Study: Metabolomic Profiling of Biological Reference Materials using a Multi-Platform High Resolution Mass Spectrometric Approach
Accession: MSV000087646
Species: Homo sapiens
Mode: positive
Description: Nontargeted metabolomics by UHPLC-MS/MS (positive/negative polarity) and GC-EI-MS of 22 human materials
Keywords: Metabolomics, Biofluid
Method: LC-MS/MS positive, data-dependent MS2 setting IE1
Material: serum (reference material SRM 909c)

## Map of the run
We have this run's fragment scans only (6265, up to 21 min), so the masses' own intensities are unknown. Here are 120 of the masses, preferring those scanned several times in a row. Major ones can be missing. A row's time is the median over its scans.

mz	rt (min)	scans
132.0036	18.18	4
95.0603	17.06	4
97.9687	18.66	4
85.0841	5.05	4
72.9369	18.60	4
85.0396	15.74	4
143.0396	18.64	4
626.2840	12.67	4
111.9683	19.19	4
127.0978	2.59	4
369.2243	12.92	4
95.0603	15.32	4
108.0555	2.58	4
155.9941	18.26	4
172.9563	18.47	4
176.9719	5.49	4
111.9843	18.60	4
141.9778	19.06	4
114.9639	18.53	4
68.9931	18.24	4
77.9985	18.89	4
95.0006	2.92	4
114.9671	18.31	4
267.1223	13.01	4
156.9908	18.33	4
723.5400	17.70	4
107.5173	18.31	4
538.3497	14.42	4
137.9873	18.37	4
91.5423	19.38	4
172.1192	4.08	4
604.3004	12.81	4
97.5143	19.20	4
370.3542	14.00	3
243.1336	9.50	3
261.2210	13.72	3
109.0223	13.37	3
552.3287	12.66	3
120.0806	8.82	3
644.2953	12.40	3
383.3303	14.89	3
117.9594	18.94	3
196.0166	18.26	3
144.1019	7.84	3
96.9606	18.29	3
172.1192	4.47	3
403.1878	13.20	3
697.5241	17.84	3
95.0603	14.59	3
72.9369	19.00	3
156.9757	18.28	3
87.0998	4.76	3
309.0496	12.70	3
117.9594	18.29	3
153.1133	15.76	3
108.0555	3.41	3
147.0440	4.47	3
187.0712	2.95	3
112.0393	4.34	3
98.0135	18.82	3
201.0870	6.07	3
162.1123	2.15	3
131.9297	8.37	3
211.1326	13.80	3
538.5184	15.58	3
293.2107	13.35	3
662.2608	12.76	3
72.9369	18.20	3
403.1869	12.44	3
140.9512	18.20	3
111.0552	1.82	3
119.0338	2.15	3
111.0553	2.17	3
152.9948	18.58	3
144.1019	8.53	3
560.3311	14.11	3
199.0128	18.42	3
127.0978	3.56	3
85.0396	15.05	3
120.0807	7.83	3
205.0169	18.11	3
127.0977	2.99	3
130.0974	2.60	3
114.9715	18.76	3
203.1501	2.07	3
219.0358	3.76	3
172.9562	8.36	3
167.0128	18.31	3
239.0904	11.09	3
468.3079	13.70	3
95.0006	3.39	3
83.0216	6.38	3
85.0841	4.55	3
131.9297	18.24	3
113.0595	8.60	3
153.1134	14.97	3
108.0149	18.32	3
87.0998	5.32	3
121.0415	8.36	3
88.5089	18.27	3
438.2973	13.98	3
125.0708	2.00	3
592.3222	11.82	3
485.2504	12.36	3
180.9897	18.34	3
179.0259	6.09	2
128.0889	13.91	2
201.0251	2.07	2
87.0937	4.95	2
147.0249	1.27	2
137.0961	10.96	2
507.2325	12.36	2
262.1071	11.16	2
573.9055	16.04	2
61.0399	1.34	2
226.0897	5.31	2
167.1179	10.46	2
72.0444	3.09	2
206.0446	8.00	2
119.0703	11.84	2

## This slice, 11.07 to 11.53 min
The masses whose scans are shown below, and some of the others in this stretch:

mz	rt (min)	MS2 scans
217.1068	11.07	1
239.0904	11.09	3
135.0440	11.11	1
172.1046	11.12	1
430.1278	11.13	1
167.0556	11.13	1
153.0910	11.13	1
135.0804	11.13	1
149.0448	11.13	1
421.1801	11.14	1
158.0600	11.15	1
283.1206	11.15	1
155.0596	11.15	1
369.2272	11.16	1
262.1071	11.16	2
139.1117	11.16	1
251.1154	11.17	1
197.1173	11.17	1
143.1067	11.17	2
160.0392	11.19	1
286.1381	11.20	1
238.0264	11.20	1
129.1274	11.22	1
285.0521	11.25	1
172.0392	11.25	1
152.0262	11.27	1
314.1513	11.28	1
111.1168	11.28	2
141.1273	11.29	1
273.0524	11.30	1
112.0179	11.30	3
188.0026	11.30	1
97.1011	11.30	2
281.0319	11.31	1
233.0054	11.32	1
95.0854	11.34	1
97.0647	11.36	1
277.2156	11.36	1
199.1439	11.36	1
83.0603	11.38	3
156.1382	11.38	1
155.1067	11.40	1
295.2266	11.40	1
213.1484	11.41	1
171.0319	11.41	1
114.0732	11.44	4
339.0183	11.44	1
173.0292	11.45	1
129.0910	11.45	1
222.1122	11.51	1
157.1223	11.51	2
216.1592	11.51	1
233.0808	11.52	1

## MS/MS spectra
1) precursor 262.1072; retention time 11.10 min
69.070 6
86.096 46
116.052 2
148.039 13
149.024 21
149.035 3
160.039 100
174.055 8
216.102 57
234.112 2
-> [M+H-H2O]+ of C14H17NO5; a weak lead is 2-[[(1S)-1-carboxy-3-methylbutyl]carbamoyl]benzoic acid, CC(C)CC(NC(=O)c1ccccc1C(=O)O)C(=O)O or something close to it. Estimated probability 0.51. Likely class: Carboxylic acids and derivatives.
Chance of each structure for C14H17NO5 [M+H-H2O]+:
2-[[(1S)-1-carboxy-3-methylbutyl]carbamoyl]benzoic acid, CC(C)CC(NC(=O)c1ccccc1C(=O)O)C(=O)O 41%
not listed 59%
Assigned peaks:
216.102 C13H14NO2+
174.055 C10H8NO2+
160.039 C9H6NO2+
149.024 C8H5O3+
148.039 C8H6NO2+
69.070 C5H9+

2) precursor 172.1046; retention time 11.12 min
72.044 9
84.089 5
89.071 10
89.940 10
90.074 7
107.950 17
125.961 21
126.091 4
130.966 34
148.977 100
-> Ion formula probably C9H15O3+. The selected precursor is its M+1 isotope peak.

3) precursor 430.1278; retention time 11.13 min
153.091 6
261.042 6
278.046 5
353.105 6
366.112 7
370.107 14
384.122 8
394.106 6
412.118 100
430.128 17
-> Tentative formulas, best first: C25H20NO6+ 0.87; C17H24N3O8S+ 0.11. If right, neutral C25H19NO6, [M+H]+. If C25H20NO6+: assigned ions: 412.118 C25H18NO5+, 394.106 C25H16NO4+, 384.122 C24H18NO4+, 370.107 C23H16NO4+, 366.112 C24H16NO3+. Precursor loses H2O to 412.118, C2H4O2 to 370.107.

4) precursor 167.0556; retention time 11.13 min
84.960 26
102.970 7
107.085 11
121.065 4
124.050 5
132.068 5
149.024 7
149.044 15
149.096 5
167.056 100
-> Ion formula probably C6H7N4O2+. This scan alone may not settle the call.

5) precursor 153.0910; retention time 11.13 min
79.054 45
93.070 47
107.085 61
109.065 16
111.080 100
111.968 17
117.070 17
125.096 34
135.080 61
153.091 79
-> The ion is C9H13O2+. Estimated probability 1.00.
Assigned peaks:
153.091 C9H13O2+ precursor
135.080 C9H11O+
125.096 C8H13O+
117.070 C9H9+
111.080 C7H11O+
109.065 C7H9O+
107.085 C8H11+
93.070 C7H9+
79.054 C6H7+

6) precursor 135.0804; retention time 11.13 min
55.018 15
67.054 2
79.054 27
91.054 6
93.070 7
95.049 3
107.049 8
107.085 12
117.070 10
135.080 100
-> The ion is C9H11O+. Estimated probability 1.00.
Assigned peaks:
135.080 C9H11O+ precursor
117.070 C9H9+
107.085 C8H11+
107.049 C7H7O+
95.049 C6H7O+
93.070 C7H9+
91.054 C7H7+
79.054 C6H7+
67.054 C5H7+
55.018 C3H3O+

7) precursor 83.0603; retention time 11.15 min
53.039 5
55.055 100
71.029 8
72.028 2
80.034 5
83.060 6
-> Likely formula C4H6N2 ([M+H]+, ion C4H7N2+).

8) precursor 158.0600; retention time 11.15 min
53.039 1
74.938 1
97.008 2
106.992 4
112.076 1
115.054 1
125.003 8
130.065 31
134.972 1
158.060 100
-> The ion is C10H8NO+. Estimated probability 0.99. Likely class: Indoles and derivatives.
Assigned peaks:
158.060 C10H8NO+ precursor
130.065 C9H8N+

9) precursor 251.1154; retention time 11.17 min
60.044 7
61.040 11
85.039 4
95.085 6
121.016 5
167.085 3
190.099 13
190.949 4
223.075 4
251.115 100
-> Fragments with one fitting formula: 95.085 C7H11+, 85.039 C3H5N2O+, 60.044 C2H6NO+.

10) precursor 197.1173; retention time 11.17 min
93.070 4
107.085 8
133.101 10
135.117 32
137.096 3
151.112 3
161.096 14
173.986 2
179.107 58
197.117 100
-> Neutral formula C11H16O3 ([M+H]+); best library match Loliolide, SMILES CC1(C)CC(O)CC2(C)OC(=O)C=C12. (Benzofurans).
Assigned peaks:
197.117 C11H17O3+ precursor
179.107 C11H15O2+
161.096 C11H13O+
151.112 C10H15O+
137.096 C9H13O+
135.117 C10H15+
133.101 C10H13+
107.085 C8H11+
93.070 C7H9+

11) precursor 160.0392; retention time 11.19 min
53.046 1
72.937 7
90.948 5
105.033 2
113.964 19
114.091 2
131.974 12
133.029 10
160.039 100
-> Precursor loses HCN to 133.029.

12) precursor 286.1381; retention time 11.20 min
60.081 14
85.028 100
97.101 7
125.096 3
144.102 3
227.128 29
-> Fragments with one fitting formula: 97.101 C7H13+, 85.028 C4H5O2+, 60.081 C3H10N+. Commonly read as 85.028 (the acylcarnitine marker), though other structures fit.

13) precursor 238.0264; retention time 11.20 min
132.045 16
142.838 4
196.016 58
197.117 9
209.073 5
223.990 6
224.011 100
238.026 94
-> Likely formula C11H8ClNO3 ([M+H]+, ion C11H9ClNO3+). Estimated probability 1.00.
Chance of each structure for C11H8ClNO3 [M+H]+:
methyl 1-chloro-4-hydroxyisoquinoline-3-carboxylate, COC(=O)c1nc(Cl)c2ccccc2c1O 8%
methyl 3-chloro-4-oxo-1H-quinoline-2-carboxylate, COC(=O)c1[nH]c2ccccc2c(=O)c1Cl 6%
COC(=O)c1nc2ccccc2c(Cl)c1O (in silico) 3%
not listed 83%
Assigned peaks:
238.026 C11H9ClNO3+ precursor
224.011 C10H7ClNO3+
196.016 C9H7ClNO2+
132.045 C8H6NO+

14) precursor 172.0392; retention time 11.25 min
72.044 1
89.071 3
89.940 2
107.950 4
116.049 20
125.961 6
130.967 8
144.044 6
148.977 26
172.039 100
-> The ion is C10H6NO2+. This ion alone may not settle the call.

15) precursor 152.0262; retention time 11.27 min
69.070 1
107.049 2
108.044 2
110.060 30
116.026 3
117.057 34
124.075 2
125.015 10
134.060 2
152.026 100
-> The ion is C8H7ClN+. Estimated probability 0.91.
Chance of each structure for C8H6ClN [M+H]+:
6-chloro-1H-indole, Clc1ccc2cc[nH]c2c1 6%
5-chloro-1H-indole, Clc1ccc2[nH]ccc2c1 5%
not listed 89%
Assigned peaks:
152.026 C8H7ClN+ precursor
125.015 C7H6Cl+
117.057 C8H7N+•

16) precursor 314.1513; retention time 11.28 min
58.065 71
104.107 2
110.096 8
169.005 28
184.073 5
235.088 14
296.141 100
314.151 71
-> Ion formula probably C16H25ClNO3+. Estimated probability 0.84.
Chance of each structure for C16H24ClNO3 [M+H]+:
COc1cc(C2(O)CCCCC2C[N+](C)(C)[O-])ccc1Cl (in silico) 6%
COc1ccc(Cl)cc1C1(O)CCCCC1C[N+](C)(C)[O-] (in silico) 4%
not listed 90%
Assigned peaks:
314.151 C16H25ClNO3+ precursor
296.141 C16H23ClNO2+
235.088 C14H16ClO+
169.005 C8H6ClO2+
110.096 C7H12N+
58.065 C3H8N+

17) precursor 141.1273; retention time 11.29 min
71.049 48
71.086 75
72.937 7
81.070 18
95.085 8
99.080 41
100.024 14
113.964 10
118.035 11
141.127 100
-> Likely formula C9H16O ([M+H]+, ion C9H17O+). Estimated probability 0.73.
Assigned peaks:
141.127 C9H17O+ precursor
99.080 C6H11O+
95.085 C7H11+
81.070 C6H9+
71.086 C5H11+
71.049 C4H7O+

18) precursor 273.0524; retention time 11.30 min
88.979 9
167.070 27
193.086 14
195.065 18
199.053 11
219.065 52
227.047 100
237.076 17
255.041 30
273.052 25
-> The ion is C12H14ClO5+. Estimated probability 0.99.
Assigned peaks:
273.052 C12H14ClO5+ precursor
255.041 C12H12ClO4+
237.076 C12H13O5+
227.047 C11H12ClO3+
219.065 C12H11O4+
199.053 C10H12ClO2+
195.065 C10H11O4+
193.086 C11H13O3+
167.070 C9H11O3+
88.979 C3H2ClO+

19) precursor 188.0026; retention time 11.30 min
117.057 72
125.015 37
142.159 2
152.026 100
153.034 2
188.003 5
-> The ion is C8H8Cl2N+. Estimated probability 0.99.
Assigned peaks:
188.003 C8H8Cl2N+ precursor
152.026 C8H7ClN+
125.015 C7H6Cl+

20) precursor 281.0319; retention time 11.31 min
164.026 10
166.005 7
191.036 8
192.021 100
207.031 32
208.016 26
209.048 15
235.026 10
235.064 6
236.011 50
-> The ion is C12H10ClN2O4+. Estimated probability 1.00.
Chance of each structure for C12H9ClN2O4 [M+H]+:
O=C1NC2(C(=O)O)CCC(=O)N2c2ccc(Cl)cc21 10%
not listed 90%
Assigned peaks:
236.011 C11H7ClNO3+
235.026 C11H8ClN2O2+
209.048 C10H10ClN2O+
208.016 C10H7ClNO2+
207.031 C10H8ClN2O+
192.021 C10H7ClNO+
191.036 C10H8ClN2+
166.005 C8H5ClNO+
164.026 C9H7ClN+

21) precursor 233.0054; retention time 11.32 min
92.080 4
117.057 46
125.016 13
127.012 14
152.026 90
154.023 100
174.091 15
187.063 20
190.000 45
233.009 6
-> Ion formula probably C9H9Cl2N2O+. The selected precursor is its M+2 isotope peak.

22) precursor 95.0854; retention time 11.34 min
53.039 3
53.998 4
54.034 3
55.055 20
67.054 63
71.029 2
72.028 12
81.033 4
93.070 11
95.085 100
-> Ion formula probably C7H11+. May be an in-source fragment. Estimated probability 0.90.
Assigned peaks:
95.085 C7H11+ precursor
67.054 C5H7+
55.055 C4H7+
53.039 C4H5+

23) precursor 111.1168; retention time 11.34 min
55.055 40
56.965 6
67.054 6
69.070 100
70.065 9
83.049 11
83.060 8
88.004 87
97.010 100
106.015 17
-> The ion is C8H15+.

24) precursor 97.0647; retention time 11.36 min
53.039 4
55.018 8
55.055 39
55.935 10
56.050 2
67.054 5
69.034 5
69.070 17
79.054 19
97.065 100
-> The ion is C6H9O+. Estimated probability 1.00.
Assigned peaks:
97.065 C6H9O+ precursor
79.054 C6H7+
69.070 C5H9+
69.034 C4H5O+
67.054 C5H7+
55.055 C4H7+
55.018 C3H3O+
53.039 C4H5+

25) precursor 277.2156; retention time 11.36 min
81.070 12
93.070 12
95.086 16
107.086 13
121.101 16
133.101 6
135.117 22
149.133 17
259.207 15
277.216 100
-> The ion is C18H29O2+. Estimated probability 1.00. Likely class: Fatty Acyls.
Assigned peaks:
277.216 C18H29O2+ precursor
149.133 C11H17+
135.117 C10H15+
133.101 C10H13+
121.101 C9H13+
107.086 C8H11+
95.086 C7H11+
93.070 C7H9+
81.070 C6H9+

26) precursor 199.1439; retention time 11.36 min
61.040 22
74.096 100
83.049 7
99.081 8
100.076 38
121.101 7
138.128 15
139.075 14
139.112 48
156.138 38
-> The ion is C10H19N2O2+. This scan alone may not settle the call. Estimated probability 0.97.
Assigned peaks:
156.138 C9H18NO+
139.112 C9H15O+
139.075 C8H11O2+
138.128 C9H16N+
121.101 C9H13+
100.076 C5H10NO+
99.081 C6H11O+
83.049 C5H7O+
74.096 C4H12N+

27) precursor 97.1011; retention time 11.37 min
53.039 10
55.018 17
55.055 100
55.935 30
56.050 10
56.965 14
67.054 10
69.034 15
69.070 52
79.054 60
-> The ion is C7H13+. May be an in-source fragment. Estimated probability 0.94.
Assigned peaks:
69.070 C5H9+
67.054 C5H7+
55.055 C4H7+
53.039 C4H5+

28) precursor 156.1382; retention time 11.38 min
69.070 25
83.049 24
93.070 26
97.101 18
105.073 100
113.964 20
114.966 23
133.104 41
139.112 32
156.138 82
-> The ion is C9H18NO+. Estimated probability 0.99.
Assigned peaks:
156.138 C9H18NO+ precursor
139.112 C9H15O+
97.101 C7H13+
93.070 C7H9+
83.049 C5H7O+
69.070 C5H9+

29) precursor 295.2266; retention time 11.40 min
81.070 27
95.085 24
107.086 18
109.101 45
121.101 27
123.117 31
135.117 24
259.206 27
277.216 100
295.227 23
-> The ion is C18H31O3+. Estimated probability 1.00.
Assigned peaks:
295.227 C18H31O3+ precursor
277.216 C18H29O2+
259.206 C18H27O+
135.117 C10H15+
123.117 C9H15+
121.101 C9H13+
109.101 C8H13+
107.086 C8H11+
95.085 C7H11+
81.070 C6H9+

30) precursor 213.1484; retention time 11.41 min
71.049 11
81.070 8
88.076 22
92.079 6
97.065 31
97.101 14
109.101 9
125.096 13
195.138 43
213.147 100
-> The ion is C12H21O3+. Estimated probability 1.00.
Assigned peaks:
213.147 C12H21O3+ precursor
195.138 C12H19O2+
125.096 C8H13O+
109.101 C8H13+
97.101 C7H13+
97.065 C6H9O+
81.070 C6H9+
71.049 C4H7O+

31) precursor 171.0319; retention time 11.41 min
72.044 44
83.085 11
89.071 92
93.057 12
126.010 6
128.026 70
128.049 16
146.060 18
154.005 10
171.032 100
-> The ion is C7H8ClN2O+.

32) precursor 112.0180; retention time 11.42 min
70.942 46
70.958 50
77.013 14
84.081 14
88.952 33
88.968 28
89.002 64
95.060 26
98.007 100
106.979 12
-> Likely inorganic or metal-containing ion. This scan alone may not settle the call. Estimated probability 0.78.

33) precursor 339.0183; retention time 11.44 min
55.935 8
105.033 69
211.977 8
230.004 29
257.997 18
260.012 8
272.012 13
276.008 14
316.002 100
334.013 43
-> Reads as iron adduct ion (FeC16H13NO4+). Estimated probability 0.54.

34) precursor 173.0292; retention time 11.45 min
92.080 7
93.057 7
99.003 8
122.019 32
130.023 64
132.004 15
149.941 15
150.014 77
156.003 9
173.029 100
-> Precursor loses NH3 to 156.003, HNCO to 130.023.

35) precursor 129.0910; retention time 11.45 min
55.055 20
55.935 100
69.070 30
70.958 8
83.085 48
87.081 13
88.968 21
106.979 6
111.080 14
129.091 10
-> Likely formula C7H12O2 ([M+H]+, ion C7H13O2+). Estimated probability 0.80. Likely class: Lactones.
Chance of each structure for C7H12O2 [M+H]+:
5-propyloxolan-2-one, CCCC1CCC(=O)O1 4%
CC1CCC(=O)OC1C 4%
CCC1CCCC(=O)O1 3%
not listed 89%
Assigned peaks:
129.091 C7H13O2+ precursor
111.080 C7H11O+
87.081 C5H11O+
83.085 C6H11+
69.070 C5H9+
55.055 C4H7+

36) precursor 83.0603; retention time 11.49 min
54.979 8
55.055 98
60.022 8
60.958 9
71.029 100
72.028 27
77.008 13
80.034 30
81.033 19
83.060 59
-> Likely formula C4H6N2 ([M+H]+, ion C4H7N2+).

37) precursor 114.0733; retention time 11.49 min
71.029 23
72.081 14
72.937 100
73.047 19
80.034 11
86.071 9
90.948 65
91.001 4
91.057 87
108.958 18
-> Unknown.

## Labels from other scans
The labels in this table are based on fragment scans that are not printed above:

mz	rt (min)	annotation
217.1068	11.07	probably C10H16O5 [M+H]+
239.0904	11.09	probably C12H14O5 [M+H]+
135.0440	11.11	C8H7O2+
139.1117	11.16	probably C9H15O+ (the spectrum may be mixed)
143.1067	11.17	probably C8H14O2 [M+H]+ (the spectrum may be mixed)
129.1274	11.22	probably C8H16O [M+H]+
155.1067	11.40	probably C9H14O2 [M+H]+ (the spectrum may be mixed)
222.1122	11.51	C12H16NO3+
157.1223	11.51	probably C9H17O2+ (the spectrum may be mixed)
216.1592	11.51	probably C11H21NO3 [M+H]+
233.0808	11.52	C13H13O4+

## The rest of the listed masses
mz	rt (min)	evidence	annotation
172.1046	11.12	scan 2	perhaps an isotope peak of C9H15O3+
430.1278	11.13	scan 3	not assigned
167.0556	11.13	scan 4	tentatively C6H7N4O2+
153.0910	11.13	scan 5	C9H13O2+
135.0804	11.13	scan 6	C9H11O+
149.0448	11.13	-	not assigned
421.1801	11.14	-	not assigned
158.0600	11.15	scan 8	C10H8NO+
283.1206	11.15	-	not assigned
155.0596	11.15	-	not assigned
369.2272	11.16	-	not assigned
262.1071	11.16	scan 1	tentatively 2-[[(1S)-1-carboxy-3-methylbutyl]carbamoyl]benzoic acid or an isomer, C14H17NO5 [M+H-H2O]+
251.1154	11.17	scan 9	not assigned
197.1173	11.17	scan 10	putatively Loliolide, C11H16O3 [M+H]+
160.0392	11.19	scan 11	not assigned
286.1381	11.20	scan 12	not assigned
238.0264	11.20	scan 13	probably C11H8ClNO3 [M+H]+
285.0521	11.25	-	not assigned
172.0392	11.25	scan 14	probably C10H6NO2+
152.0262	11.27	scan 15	C8H7ClN+
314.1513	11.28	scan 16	tentatively C16H25ClNO3+
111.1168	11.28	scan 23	probably C8H15+
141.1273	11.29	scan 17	probably C9H16O [M+H]+
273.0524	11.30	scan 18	C12H14ClO5+
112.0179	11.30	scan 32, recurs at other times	probably an inorganic or metal-containing ion (perhaps background, or a peak's tail)
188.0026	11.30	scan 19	C8H8Cl2N+
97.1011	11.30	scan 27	probably C7H13+
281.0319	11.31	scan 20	C12H10ClN2O4+
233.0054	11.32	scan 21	perhaps an isotope peak of C9H9Cl2N2O+
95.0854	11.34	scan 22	tentatively C7H11+
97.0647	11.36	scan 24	C6H9O+
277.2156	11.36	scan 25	C18H29O2+
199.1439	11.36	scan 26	probably C10H19N2O2+
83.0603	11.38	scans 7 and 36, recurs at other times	probably C4H6N2 [M+H]+ (perhaps background, or a peak's tail)
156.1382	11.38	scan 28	C9H18NO+
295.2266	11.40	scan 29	C18H31O3+
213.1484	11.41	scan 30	C12H21O3+
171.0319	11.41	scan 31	probably C7H8ClN2O+
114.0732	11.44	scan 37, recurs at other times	not assigned (perhaps background, or a peak's tail)
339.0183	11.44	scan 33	probably an iron adduct ion
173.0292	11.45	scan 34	not assigned
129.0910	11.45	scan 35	probably C7H12O2 [M+H]+